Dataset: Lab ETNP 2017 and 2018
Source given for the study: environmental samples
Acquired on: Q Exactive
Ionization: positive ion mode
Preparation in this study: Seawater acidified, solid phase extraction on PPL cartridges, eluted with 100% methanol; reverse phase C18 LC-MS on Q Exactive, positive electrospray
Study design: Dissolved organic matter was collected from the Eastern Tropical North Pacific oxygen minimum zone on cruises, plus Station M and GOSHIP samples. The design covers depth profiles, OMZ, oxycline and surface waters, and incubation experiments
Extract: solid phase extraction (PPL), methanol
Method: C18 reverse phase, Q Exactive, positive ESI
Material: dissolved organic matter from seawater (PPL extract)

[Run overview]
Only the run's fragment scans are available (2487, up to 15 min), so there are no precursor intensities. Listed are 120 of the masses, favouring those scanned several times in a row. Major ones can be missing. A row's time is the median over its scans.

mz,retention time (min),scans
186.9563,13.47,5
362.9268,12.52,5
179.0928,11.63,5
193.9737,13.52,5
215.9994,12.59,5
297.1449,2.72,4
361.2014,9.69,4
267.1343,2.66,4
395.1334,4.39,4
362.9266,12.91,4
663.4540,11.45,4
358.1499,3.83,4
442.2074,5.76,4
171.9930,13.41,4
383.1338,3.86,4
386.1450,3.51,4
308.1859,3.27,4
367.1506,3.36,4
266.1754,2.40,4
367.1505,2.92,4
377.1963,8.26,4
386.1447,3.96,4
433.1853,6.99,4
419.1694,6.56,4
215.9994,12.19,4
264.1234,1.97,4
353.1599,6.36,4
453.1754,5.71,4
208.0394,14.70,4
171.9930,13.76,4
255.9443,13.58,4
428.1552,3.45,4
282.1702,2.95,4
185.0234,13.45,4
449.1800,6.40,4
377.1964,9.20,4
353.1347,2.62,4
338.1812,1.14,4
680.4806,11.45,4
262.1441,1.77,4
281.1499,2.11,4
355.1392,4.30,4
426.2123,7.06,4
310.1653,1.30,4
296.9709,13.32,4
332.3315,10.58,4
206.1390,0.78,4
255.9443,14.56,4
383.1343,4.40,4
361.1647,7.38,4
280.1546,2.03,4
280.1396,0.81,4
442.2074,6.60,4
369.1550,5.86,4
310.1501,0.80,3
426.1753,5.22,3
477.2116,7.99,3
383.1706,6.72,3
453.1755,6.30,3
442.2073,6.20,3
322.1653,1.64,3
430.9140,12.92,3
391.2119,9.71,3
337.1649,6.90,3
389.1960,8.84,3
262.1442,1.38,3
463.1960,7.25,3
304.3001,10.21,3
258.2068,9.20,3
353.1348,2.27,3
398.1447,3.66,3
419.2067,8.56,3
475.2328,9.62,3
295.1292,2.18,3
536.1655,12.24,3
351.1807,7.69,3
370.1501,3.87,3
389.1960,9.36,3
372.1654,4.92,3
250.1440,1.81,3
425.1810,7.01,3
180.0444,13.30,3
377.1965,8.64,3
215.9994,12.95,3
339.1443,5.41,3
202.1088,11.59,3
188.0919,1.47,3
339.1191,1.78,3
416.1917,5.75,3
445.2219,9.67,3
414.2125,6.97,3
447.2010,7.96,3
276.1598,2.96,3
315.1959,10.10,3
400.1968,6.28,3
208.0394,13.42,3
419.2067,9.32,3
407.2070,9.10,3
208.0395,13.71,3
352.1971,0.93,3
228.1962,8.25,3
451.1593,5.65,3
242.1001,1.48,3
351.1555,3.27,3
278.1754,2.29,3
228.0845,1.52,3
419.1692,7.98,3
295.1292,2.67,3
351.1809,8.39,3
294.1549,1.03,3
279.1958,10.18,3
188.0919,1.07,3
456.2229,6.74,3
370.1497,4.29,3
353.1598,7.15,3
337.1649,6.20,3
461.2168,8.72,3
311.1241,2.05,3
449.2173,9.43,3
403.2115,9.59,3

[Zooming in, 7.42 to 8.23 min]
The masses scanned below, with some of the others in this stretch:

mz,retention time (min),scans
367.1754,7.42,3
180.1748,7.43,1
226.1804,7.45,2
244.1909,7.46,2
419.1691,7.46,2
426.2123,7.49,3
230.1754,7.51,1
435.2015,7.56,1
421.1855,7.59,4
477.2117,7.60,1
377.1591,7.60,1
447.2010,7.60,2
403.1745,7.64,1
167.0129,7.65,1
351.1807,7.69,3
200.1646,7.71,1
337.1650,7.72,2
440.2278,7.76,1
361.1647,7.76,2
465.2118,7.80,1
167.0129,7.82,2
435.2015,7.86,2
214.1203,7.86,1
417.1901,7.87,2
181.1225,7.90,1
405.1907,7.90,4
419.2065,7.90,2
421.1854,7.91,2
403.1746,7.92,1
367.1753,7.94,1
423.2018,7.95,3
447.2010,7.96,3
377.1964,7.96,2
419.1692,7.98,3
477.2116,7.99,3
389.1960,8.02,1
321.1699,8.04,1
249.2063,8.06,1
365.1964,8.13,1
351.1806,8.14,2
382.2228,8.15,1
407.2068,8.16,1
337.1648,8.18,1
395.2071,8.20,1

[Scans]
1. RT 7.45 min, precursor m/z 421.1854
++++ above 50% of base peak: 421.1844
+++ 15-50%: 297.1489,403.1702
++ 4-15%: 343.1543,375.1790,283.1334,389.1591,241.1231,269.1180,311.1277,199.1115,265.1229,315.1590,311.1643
Ion C22H29O8+, likely [M+H]+ of C22H28O8; structure open. Confidence 0.85.
Fragment ions: 421.1844 = C22H29O8+ (precursor); 389.1591 = C21H25O7+ (CH4O lost); 343.1543 = C20H23O5+ (C2H6O3 lost); 315.1590 = C19H23O4+; 311.1643 = C20H23O3+; 311.1277 = C19H19O4+; 297.1489 = C19H21O3+; 283.1334 = C18H19O3+; 269.1180 = C17H17O3+; 241.1231 = C16H17O2+; 199.1115 = C14H15O+

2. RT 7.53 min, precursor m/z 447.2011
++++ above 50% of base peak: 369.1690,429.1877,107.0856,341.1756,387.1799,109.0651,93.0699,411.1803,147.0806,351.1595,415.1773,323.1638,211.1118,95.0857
Ion C24H31O8+, likely [M+H]+ of C24H30O8; structure open. Confidence 0.71.
Fragment ions: 411.1803 = C24H27O6+ (2 H2O lost); 387.1799 = C22H27O6+ (C2H4O2 lost); 369.1690 = C22H25O5+ (C2H6O3 lost); 351.1595 = C22H23O4+; 341.1756 = C21H25O4+; 323.1638 = C21H23O3+; 211.1118 = C15H15O+; 147.0806 = C10H11O+; 109.0651 = C7H9O+; 107.0856 = C8H11+; 95.0857 = C7H11+; 93.0699 = C7H9+

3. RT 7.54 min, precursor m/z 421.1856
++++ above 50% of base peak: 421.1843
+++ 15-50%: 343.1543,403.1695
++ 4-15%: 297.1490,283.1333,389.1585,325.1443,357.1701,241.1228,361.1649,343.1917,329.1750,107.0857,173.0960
Ion C22H29O8+, likely [M+H]+ of C22H28O8; structure open. Confidence 0.87.
Fragment ions: 421.1843 = C22H29O8+ (precursor); 361.1649 = C20H25O6+ (C2H4O2 lost); 357.1701 = C21H25O5+ (CH2O2 + H2O lost); 343.1917 = C21H27O4+ (CH2O4 lost); 343.1543 = C20H23O5+ (C2H6O3 lost); 329.1750 = C20H25O4+ (C2H4O4 lost); 325.1443 = C20H21O4+; 297.1490 = C19H21O3+; 283.1333 = C18H19O3+; 241.1228 = C16H17O2+; 173.0960 = C12H13O+; 107.0857 = C8H11+

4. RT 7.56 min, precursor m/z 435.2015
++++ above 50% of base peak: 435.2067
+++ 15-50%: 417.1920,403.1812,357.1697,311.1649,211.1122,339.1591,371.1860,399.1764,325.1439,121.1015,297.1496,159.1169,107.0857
Ion C23H31O8+, likely [M+H]+ of C23H30O8; structure open. Confidence 0.83.
Fragment ions: 435.2067 = C23H31O8+ (precursor); 417.1920 = C23H29O7+ (H2O lost); 371.1860 = C22H27O5+ (CH2O2 + H2O lost); 357.1697 = C21H25O5+ (C2H6O3 lost); 339.1591 = C21H23O4+; 325.1439 = C20H21O4+; 311.1649 = C20H23O3+; 297.1496 = C19H21O3+; 211.1122 = C15H15O+; 159.1169 = C12H15+; 121.1015 = C9H13+; 107.0857 = C8H11+

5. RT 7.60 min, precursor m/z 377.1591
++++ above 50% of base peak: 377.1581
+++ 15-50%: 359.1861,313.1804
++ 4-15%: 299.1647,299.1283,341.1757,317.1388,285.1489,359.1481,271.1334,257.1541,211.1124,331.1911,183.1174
Ion formula C20H25O7+; adduct and structure open. May be an in-source fragment. Confidence 1.00.
Fragment ions: 377.1581 = C20H25O7+ (precursor); 359.1481 = C20H23O6+ (H2O lost); 317.1388 = C18H21O5+ (C2H4O2 lost); 299.1647 = C19H23O3+ (CH2O4 lost); 299.1283 = C18H19O4+ (C2H6O3 lost); 285.1489 = C18H21O3+ (C2H4O4 lost); 271.1334 = C17H19O3+; 257.1541 = C17H21O2+; 211.1124 = C15H15O+; 183.1174 = C14H15+

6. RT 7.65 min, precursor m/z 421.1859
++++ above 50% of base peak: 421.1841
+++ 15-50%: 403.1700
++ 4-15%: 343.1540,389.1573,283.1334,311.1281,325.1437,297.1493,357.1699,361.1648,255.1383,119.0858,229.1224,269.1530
Ion C22H29O8+, likely [M+H]+ of C22H28O8; structure open. Confidence 0.87.
Fragment ions: 421.1841 = C22H29O8+ (precursor); 361.1648 = C20H25O6+ (C2H4O2 lost); 357.1699 = C21H25O5+ (CH2O2 + H2O lost); 343.1540 = C20H23O5+ (C2H6O3 lost); 325.1437 = C20H21O4+; 311.1281 = C19H19O4+; 297.1493 = C19H21O3+; 283.1334 = C18H19O3+; 255.1383 = C17H19O2+; 229.1224 = C15H17O2+; 119.0858 = C9H11+

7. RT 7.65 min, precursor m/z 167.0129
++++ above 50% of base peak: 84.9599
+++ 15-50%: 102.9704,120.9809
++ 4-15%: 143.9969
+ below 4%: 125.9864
Likely inorganic or metal-containing ion. Confidence 0.80.

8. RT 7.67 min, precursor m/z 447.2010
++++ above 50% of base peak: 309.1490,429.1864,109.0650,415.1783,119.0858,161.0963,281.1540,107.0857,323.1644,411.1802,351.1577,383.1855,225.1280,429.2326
Ion C24H31O8+, likely [M+H]+ of C24H30O8; structure open. Confidence 0.71.
Fragment ions: 411.1802 = C24H27O6+ (2 H2O lost); 383.1855 = C23H27O5+ (CH2O2 + H2O lost); 323.1644 = C21H23O3+; 309.1490 = C20H21O3+; 281.1540 = C19H21O2+; 225.1280 = C16H17O+; 161.0963 = C11H13O+; 119.0858 = C9H11+; 109.0650 = C7H9O+; 107.0857 = C8H11+

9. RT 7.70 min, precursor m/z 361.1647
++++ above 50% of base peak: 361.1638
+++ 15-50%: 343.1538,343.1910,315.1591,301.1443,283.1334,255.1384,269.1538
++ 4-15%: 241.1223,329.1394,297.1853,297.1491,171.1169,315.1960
Ion C20H25O6+, likely [M+H]+ of C20H24O6; structure open. Confidence 0.71.
Fragment ions: 361.1638 = C20H25O6+ (precursor); 343.1538 = C20H23O5+ (H2O lost); 329.1394 = C19H21O5+ (CH4O lost); 315.1591 = C19H23O4+ (CH2O2 lost); 301.1443 = C18H21O4+ (C2H4O2 lost); 297.1491 = C19H21O3+ (CH2O2 + H2O lost); 283.1334 = C18H19O3+ (C2H6O3 lost); 269.1538 = C18H21O2+ (C2H4O4 lost); 255.1384 = C17H19O2+; 241.1223 = C16H17O2+; 171.1169 = C13H15+

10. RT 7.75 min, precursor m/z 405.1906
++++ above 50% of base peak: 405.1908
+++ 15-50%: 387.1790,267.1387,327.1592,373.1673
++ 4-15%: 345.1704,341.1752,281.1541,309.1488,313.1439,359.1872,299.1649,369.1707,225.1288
Ion formula C22H29O7+; adduct and structure open. Confidence 1.00.
Fragment ions: 405.1908 = C22H29O7+ (precursor); 369.1707 = C22H25O5+ (2 H2O lost); 345.1704 = C20H25O5+ (C2H4O2 lost); 341.1752 = C21H25O4+ (CH2O2 + H2O lost); 327.1592 = C20H23O4+ (C2H6O3 lost); 313.1439 = C19H21O4+ (C3H8O3 lost); 309.1488 = C20H21O3+; 299.1649 = C19H23O3+; 281.1541 = C19H21O2+; 267.1387 = C18H19O2+

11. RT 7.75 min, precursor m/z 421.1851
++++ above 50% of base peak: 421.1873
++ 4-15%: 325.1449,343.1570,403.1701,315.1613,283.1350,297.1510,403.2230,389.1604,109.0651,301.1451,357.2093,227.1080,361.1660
Ion formula C22H29O8+; adduct and structure open. This scan alone may not settle the call.

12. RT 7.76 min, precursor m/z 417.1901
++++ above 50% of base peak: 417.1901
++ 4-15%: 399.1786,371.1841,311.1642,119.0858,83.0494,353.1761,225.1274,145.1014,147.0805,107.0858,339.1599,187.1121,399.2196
Ion formula C23H29O7+; adduct and structure open. This scan alone may not settle the call. Confidence 0.95.
Fragment ions: 417.1901 = C23H29O7+ (precursor); 353.1761 = C22H25O4+ (CH2O2 + H2O lost); 339.1599 = C21H23O4+ (C2H6O3 lost); 311.1642 = C20H23O3+; 225.1274 = C16H17O+; 187.1121 = C13H15O+; 147.0805 = C10H11O+; 145.1014 = C11H13+; 119.0858 = C9H11+; 107.0858 = C8H11+; 83.0494 = C5H7O+

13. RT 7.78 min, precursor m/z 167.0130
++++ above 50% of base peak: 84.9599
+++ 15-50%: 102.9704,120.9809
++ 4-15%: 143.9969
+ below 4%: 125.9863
Likely inorganic or metal-containing ion. Confidence 0.80.

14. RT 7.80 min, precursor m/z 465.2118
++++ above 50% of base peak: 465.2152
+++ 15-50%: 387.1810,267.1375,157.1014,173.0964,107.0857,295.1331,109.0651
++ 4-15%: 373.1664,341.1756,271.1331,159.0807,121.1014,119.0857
Tentative composition C24H33O9+. Confidence 0.78.
Candidates for C24H32O9 [M+H]+, with the chance of each: Renillafoulin A, CC(=O)OC1CCC(C)=CC2OC(=O)C(C)C2(O)C(OC(C)=O)C2C(C)(O)C(=O)C=CC12C: 0.13; CC(=O)OCC1=CC2OC(=O)C(C)C2(O)C(O)C2C(C)C(=O)C=CC2(C)C(OC(C)=O)CC1: 0.04; other: 0.83
Fragment ions: 465.2152 = C24H33O9+ (precursor); 387.1810 = C22H27O6+ (C2H6O3 lost); 373.1664 = C21H25O6+ (C3H8O3 lost); 341.1756 = C21H25O4+; 271.1331 = C17H19O3+; 267.1375 = C18H19O2+; 173.0964 = C12H13O+; 159.0807 = C11H11O+; 157.1014 = C12H13+; 121.1014 = C9H13+; 119.0857 = C9H11+; 109.0651 = C7H9O+; 107.0857 = C8H11+

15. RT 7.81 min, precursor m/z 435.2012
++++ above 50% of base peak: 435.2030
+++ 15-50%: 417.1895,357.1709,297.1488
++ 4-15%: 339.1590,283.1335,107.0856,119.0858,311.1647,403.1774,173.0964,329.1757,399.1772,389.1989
Ion C23H31O8+, likely [M+H]+ of C23H30O8; structure open. Confidence 0.85.
Fragment ions: 435.2030 = C23H31O8+ (precursor); 357.1709 = C21H25O5+ (C2H6O3 lost); 339.1590 = C21H23O4+; 329.1757 = C20H25O4+; 311.1647 = C20H23O3+; 297.1488 = C19H21O3+; 283.1335 = C18H19O3+; 173.0964 = C12H13O+; 119.0858 = C9H11+; 107.0856 = C8H11+

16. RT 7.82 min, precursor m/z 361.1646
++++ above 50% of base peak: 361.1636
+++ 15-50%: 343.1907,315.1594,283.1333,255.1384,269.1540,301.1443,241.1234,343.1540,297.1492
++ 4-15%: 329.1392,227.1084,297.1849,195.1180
Ion C20H25O6+, likely [M+H]+ of C20H24O6; structure open. Confidence 0.71.
Fragment ions: 361.1636 = C20H25O6+ (precursor); 343.1540 = C20H23O5+ (H2O lost); 329.1392 = C19H21O5+ (CH4O lost); 315.1594 = C19H23O4+ (CH2O2 lost); 301.1443 = C18H21O4+ (C2H4O2 lost); 297.1492 = C19H21O3+ (CH2O2 + H2O lost); 283.1333 = C18H19O3+ (C2H6O3 lost); 269.1540 = C18H21O2+ (C2H4O4 lost); 255.1384 = C17H19O2+; 241.1234 = C16H17O2+; 195.1180 = C15H15+

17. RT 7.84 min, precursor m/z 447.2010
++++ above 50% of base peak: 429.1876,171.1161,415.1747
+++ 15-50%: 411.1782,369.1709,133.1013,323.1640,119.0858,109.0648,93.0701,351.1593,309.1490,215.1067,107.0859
Tentative composition C24H31O8+. Confidence 0.77.
Fragment ions: 415.1747 = C23H27O7+ (CH4O lost); 369.1709 = C22H25O5+ (C2H6O3 lost); 351.1593 = C22H23O4+; 323.1640 = C21H23O3+; 309.1490 = C20H21O3+; 215.1067 = C14H15O2+; 171.1161 = C13H15+; 133.1013 = C10H13+; 119.0858 = C9H11+; 109.0648 = C7H9O+; 107.0859 = C8H11+; 93.0701 = C7H9+

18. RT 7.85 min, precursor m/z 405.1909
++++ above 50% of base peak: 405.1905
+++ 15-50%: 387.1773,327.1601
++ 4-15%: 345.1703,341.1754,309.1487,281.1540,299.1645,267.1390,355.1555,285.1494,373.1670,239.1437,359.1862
Ion C22H29O7+, likely [M+H]+ of C22H28O7; structure open. Confidence 0.83. Likely class: Prenol lipids.
Fragment ions: 405.1905 = C22H29O7+ (precursor); 359.1862 = C21H27O5+ (CH2O2 lost); 355.1555 = C21H23O5+; 345.1703 = C20H25O5+ (C2H4O2 lost); 341.1754 = C21H25O4+ (CH2O2 + H2O lost); 327.1601 = C20H23O4+ (C2H6O3 lost); 309.1487 = C20H21O3+; 299.1645 = C19H23O3+; 285.1494 = C18H21O3+; 281.1540 = C19H21O2+; 267.1390 = C18H19O2+; 239.1437 = C17H19O+

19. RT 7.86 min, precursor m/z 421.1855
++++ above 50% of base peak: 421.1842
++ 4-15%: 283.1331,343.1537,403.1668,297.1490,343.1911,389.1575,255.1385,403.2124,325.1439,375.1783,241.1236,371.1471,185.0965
Ion C22H29O8+, likely [M+H]+ of C22H28O8; structure open. Confidence 0.86.
Fragment ions: 421.1842 = C22H29O8+ (precursor); 343.1911 = C21H27O4+ (CH2O4 lost); 343.1537 = C20H23O5+ (C2H6O3 lost); 325.1439 = C20H21O4+; 297.1490 = C19H21O3+; 283.1331 = C18H19O3+; 255.1385 = C17H19O2+; 241.1236 = C16H17O2+; 185.0965 = C13H13O+

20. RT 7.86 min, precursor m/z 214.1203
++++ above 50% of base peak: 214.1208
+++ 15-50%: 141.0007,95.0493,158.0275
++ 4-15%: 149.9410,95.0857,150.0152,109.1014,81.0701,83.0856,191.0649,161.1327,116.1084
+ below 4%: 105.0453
Ion formula C12H17NNaO+; adduct and structure open. Another ion of the same compound would help confirm this.

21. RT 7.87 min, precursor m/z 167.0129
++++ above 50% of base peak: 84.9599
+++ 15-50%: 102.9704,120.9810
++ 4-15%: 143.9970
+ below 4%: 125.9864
Likely inorganic or metal-containing ion. Confidence 0.80.

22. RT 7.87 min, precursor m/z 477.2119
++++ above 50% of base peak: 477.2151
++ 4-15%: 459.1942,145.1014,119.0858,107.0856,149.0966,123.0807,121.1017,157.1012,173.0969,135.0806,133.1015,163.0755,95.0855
Tentative composition C25H33O9+. This scan alone may not settle the call. Confidence 0.78.
Fragment ions: 477.2151 = C25H33O9+ (precursor); 173.0969 = C12H13O+; 163.0755 = C10H11O2+; 157.1012 = C12H13+; 149.0966 = C10H13O+; 145.1014 = C11H13+; 135.0806 = C9H11O+; 133.1015 = C10H13+; 123.0807 = C8H11O+; 121.1017 = C9H13+; 119.0858 = C9H11+; 107.0856 = C8H11+; 95.0855 = C7H11+

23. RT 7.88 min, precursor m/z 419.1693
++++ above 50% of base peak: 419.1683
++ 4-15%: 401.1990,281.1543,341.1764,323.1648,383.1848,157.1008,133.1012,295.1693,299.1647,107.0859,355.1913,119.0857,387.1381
Likely metal adduct ion. Confidence 0.64.

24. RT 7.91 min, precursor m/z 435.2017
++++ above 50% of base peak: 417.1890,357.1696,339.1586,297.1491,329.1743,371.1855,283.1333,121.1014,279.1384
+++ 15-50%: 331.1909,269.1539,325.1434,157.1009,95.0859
Ion C23H31O8+, likely [M+H]+ of C23H30O8; structure open. Confidence 0.92. Likely class: Prenol lipids.
Fragment ions: 371.1855 = C22H27O5+ (CH2O2 + H2O lost); 357.1696 = C21H25O5+ (C2H6O3 lost); 339.1586 = C21H23O4+; 331.1909 = C20H27O4+; 329.1743 = C20H25O4+; 325.1434 = C20H21O4+; 297.1491 = C19H21O3+; 283.1333 = C18H19O3+; 269.1539 = C18H21O2+; 157.1009 = C12H13+; 121.1014 = C9H13+; 95.0859 = C7H11+

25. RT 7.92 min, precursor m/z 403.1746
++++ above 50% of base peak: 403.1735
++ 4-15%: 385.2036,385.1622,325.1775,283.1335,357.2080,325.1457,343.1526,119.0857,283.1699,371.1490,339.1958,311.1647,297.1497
Tentative composition C20H28NaO7+. Another ion of the same compound would help confirm this. Confidence 0.51.
Fragment ions: 403.1735 = C20H28NaO7+ (precursor); 385.1622 = C20H26NaO6+ (H2O lost); 343.1526 = C18H24NaO5+ (C2H4O2 lost); 325.1775 = C19H26NaO3+ (CH2O4 lost); 311.1647 = C20H23O3+; 297.1497 = C19H21O3+; 283.1699 = C19H23O2+; 283.1335 = C18H19O3+; 119.0857 = C9H11+

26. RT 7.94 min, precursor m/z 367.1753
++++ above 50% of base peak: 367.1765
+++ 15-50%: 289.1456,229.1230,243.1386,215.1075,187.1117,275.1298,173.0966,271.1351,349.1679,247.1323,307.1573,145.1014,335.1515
Ion formula C19H27O7+; adduct and structure open. Confidence 1.00.
Fragment ions: 367.1765 = C19H27O7+ (precursor); 247.1323 = C15H19O3+; 243.1386 = C16H19O2+; 229.1230 = C15H17O2+; 215.1075 = C14H15O2+; 187.1117 = C13H15O+; 173.0966 = C12H13O+; 145.1014 = C11H13+

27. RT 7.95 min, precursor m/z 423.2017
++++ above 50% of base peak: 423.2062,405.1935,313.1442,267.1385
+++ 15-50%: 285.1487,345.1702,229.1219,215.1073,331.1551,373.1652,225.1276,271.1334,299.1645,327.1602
Ion C22H31O8+, likely [M+H]+ of C22H30O8; structure open. Confidence 0.86.
Fragment ions: 423.2062 = C22H31O8+ (precursor); 373.1652 = C21H25O6+; 345.1702 = C20H25O5+ (C2H6O3 lost); 331.1551 = C19H23O5+ (C3H8O3 lost); 327.1602 = C20H23O4+; 313.1442 = C19H21O4+; 299.1645 = C19H23O3+; 285.1487 = C18H21O3+; 271.1334 = C17H19O3+; 229.1219 = C15H17O2+; 225.1276 = C16H17O+; 215.1073 = C14H15O2+

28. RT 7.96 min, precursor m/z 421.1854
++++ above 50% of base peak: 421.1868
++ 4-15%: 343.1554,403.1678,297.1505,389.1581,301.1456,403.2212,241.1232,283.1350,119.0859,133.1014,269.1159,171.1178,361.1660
Ion C22H29O8+, likely [M+H]+ of C22H28O8; structure open. Confidence 0.86.
Fragment ions: 421.1868 = C22H29O8+ (precursor); 361.1660 = C20H25O6+ (C2H4O2 lost); 343.1554 = C20H23O5+ (C2H6O3 lost); 241.1232 = C16H17O2+; 171.1178 = C13H15+; 133.1014 = C10H13+; 119.0859 = C9H11+

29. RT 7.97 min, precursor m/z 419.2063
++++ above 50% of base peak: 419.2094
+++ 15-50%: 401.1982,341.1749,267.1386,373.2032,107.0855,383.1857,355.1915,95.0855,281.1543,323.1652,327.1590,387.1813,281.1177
Ion formula C23H31O7+; adduct and structure open. Confidence 0.99.
Fragment ions: 419.2094 = C23H31O7+ (precursor); 387.1813 = C22H27O6+ (CH4O lost); 383.1857 = C23H27O5+ (2 H2O lost); 355.1915 = C22H27O4+ (CH2O2 + H2O lost); 341.1749 = C21H25O4+ (C2H6O3 lost); 327.1590 = C20H23O4+ (C3H8O3 lost); 323.1652 = C21H23O3+; 281.1543 = C19H21O2+; 267.1386 = C18H19O2+; 107.0855 = C8H11+; 95.0855 = C7H11+

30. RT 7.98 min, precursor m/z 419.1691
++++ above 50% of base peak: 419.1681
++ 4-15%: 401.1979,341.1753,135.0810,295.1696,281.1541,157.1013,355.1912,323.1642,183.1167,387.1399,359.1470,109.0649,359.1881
Tentative composition C20H28NaO8+. Another ion of the same compound would help confirm this. Confidence 0.74.
Fragment ions: 419.1681 = C20H28NaO8+ (precursor); 359.1470 = C18H24NaO6+ (C2H4O2 lost); 281.1541 = C19H21O2+; 183.1167 = C14H15+; 157.1013 = C12H13+; 135.0810 = C9H11O+; 109.0649 = C7H9O+

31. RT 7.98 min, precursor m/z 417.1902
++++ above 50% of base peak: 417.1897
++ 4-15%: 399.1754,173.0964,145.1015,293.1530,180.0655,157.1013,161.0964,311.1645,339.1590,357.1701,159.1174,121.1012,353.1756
Ion formula C23H29O7+; adduct and structure open. This scan alone may not settle the call. Confidence 0.93.
Fragment ions: 417.1897 = C23H29O7+ (precursor); 357.1701 = C21H25O5+ (C2H4O2 lost); 353.1756 = C22H25O4+ (CH2O2 + H2O lost); 339.1590 = C21H23O4+ (C2H6O3 lost); 311.1645 = C20H23O3+; 293.1530 = C20H21O2+; 173.0964 = C12H13O+; 161.0964 = C11H13O+; 159.1174 = C12H15+; 157.1013 = C12H13+; 145.1015 = C11H13+; 121.1012 = C9H13+

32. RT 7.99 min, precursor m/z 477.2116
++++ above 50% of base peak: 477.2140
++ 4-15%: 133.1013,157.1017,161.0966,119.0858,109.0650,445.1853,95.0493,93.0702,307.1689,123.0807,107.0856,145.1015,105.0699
Tentative composition C25H33O9+. Confidence 0.78.
Fragment ions: 477.2140 = C25H33O9+ (precursor); 445.1853 = C24H29O8+ (CH4O lost); 307.1689 = C21H23O2+; 161.0966 = C11H13O+; 157.1017 = C12H13+; 145.1015 = C11H13+; 133.1013 = C10H13+; 123.0807 = C8H11O+; 119.0858 = C9H11+; 109.0650 = C7H9O+; 107.0856 = C8H11+; 105.0699 = C8H9+; 95.0493 = C6H7O+; 93.0702 = C7H9+

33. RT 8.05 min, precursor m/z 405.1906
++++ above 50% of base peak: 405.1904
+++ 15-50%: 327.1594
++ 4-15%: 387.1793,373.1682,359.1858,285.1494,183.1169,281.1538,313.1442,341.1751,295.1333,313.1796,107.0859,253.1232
Ion C22H29O7+, likely [M+H]+ of C22H28O7; structure open. Confidence 0.71.
Candidates for C22H28O7 [M+H]+, with the chance of each: COC(=O)C1CC(OC)C(=O)C2C1(C)CCC1C(=O)OC(c3ccoc3)CC12C: 0.06; COC1=CC(C)C2CC3OC(=O)CC4(O)C(C)=C(OC)C(=O)C(C2(C)C1=O)C34C: 0.04; other: 0.90
Fragment ions: 405.1904 = C22H29O7+ (precursor); 359.1858 = C21H27O5+ (CH2O2 lost); 341.1751 = C21H25O4+ (CH2O2 + H2O lost); 327.1594 = C20H23O4+ (C2H6O3 lost); 313.1796 = C20H25O3+ (C2H4O4 lost); 313.1442 = C19H21O4+ (C3H8O3 lost); 295.1333 = C19H19O3+; 285.1494 = C18H21O3+; 281.1538 = C19H21O2+; 253.1232 = C17H17O2+; 183.1169 = C14H15+; 107.0859 = C8H11+

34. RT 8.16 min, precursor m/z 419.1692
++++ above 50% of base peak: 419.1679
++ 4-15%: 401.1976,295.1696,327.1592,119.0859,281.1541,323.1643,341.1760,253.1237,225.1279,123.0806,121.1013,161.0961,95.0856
Tentative composition C20H28NaO8+. Another ion of the same compound would help confirm this. Confidence 0.60.
Fragment ions: 419.1679 = C20H28NaO8+ (precursor); 327.1592 = C20H23O4+; 281.1541 = C19H21O2+; 225.1279 = C16H17O+; 161.0961 = C11H13O+; 123.0806 = C8H11O+; 121.1013 = C9H13+; 119.0859 = C9H11+; 95.0856 = C7H11+

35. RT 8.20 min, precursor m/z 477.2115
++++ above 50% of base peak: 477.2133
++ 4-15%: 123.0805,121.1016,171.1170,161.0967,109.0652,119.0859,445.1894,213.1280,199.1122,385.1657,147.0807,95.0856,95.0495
Tentative composition C25H33O9+. This scan alone may not settle the call. Confidence 0.79.
Fragment ions: 477.2133 = C25H33O9+ (precursor); 385.1657 = C22H25O6+ (C3H8O3 lost); 213.1280 = C15H17O+; 199.1122 = C14H15O+; 171.1170 = C13H15+; 161.0967 = C11H13O+; 147.0807 = C10H11O+; 123.0805 = C8H11O+; 121.1016 = C9H13+; 119.0859 = C9H11+; 109.0652 = C7H9O+; 95.0856 = C7H11+; 95.0495 = C6H7O+

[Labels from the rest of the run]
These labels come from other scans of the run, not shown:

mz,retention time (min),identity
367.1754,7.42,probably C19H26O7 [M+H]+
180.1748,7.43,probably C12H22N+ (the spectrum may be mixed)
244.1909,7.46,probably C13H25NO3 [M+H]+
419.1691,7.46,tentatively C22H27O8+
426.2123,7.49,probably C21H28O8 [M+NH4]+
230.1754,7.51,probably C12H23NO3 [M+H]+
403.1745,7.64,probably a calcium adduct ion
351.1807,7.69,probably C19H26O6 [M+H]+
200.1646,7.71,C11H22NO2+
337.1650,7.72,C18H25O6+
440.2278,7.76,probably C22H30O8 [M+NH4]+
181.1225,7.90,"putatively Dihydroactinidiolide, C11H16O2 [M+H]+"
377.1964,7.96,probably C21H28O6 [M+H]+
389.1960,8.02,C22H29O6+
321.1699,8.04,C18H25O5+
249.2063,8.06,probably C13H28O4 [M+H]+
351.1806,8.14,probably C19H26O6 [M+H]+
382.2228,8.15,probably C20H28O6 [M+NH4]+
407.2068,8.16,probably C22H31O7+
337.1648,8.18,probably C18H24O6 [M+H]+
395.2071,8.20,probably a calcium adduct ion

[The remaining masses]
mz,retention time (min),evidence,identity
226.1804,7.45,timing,probably [M+H-H2O]+ of the molecule that gives 244.1909 (C13H25NO3)
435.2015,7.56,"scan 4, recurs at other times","probably C23H30O8 [M+H]+ (perhaps background, or a peak's tail)"
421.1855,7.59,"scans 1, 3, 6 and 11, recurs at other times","probably C22H28O8 [M+H]+ (perhaps background, or a peak's tail)"
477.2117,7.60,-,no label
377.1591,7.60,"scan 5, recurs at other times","C20H25O7+ (perhaps background, or a peak's tail)"
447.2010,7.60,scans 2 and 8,probably C24H30O8 [M+H]+
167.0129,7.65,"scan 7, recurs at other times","probably an inorganic or metal-containing ion (perhaps background, or a peak's tail)"
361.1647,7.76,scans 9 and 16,probably C20H24O6 [M+H]+
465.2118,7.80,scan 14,tentatively C24H33O9+
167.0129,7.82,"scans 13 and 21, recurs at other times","probably an inorganic or metal-containing ion (perhaps background, or a peak's tail)"
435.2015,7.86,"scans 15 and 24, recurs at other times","probably C23H30O8 [M+H]+ (perhaps background, or a peak's tail)"
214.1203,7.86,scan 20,probably C12H17NNaO+
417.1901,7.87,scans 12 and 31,probably C23H29O7+
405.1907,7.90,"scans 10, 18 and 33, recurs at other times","probably C22H28O7 [M+H]+ (perhaps background, or a peak's tail)"
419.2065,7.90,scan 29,C23H31O7+
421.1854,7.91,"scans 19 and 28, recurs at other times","probably C22H28O8 [M+H]+ (perhaps background, or a peak's tail)"
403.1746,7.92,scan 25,tentatively C20H28NaO7+
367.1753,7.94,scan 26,C19H27O7+
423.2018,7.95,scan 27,probably C22H30O8 [M+H]+
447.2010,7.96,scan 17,tentatively C24H31O8+
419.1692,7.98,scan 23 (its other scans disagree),probably a metal adduct ion
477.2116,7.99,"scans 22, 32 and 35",tentatively C25H33O9+
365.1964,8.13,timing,probably [M+H]+ of the molecule that gives 382.2228 (C20H28O6)

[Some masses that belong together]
- At 7.46 min, 2 masses probably come from one molecule, C13H25NO3: 244.1909 [M+H]+ and 226.1804 [M+H-H2O]+.
- At 8.15 min, 2 masses probably come from one molecule, C20H28O6: 382.2228 [M+NH4]+ and 365.1964 [M+H]+.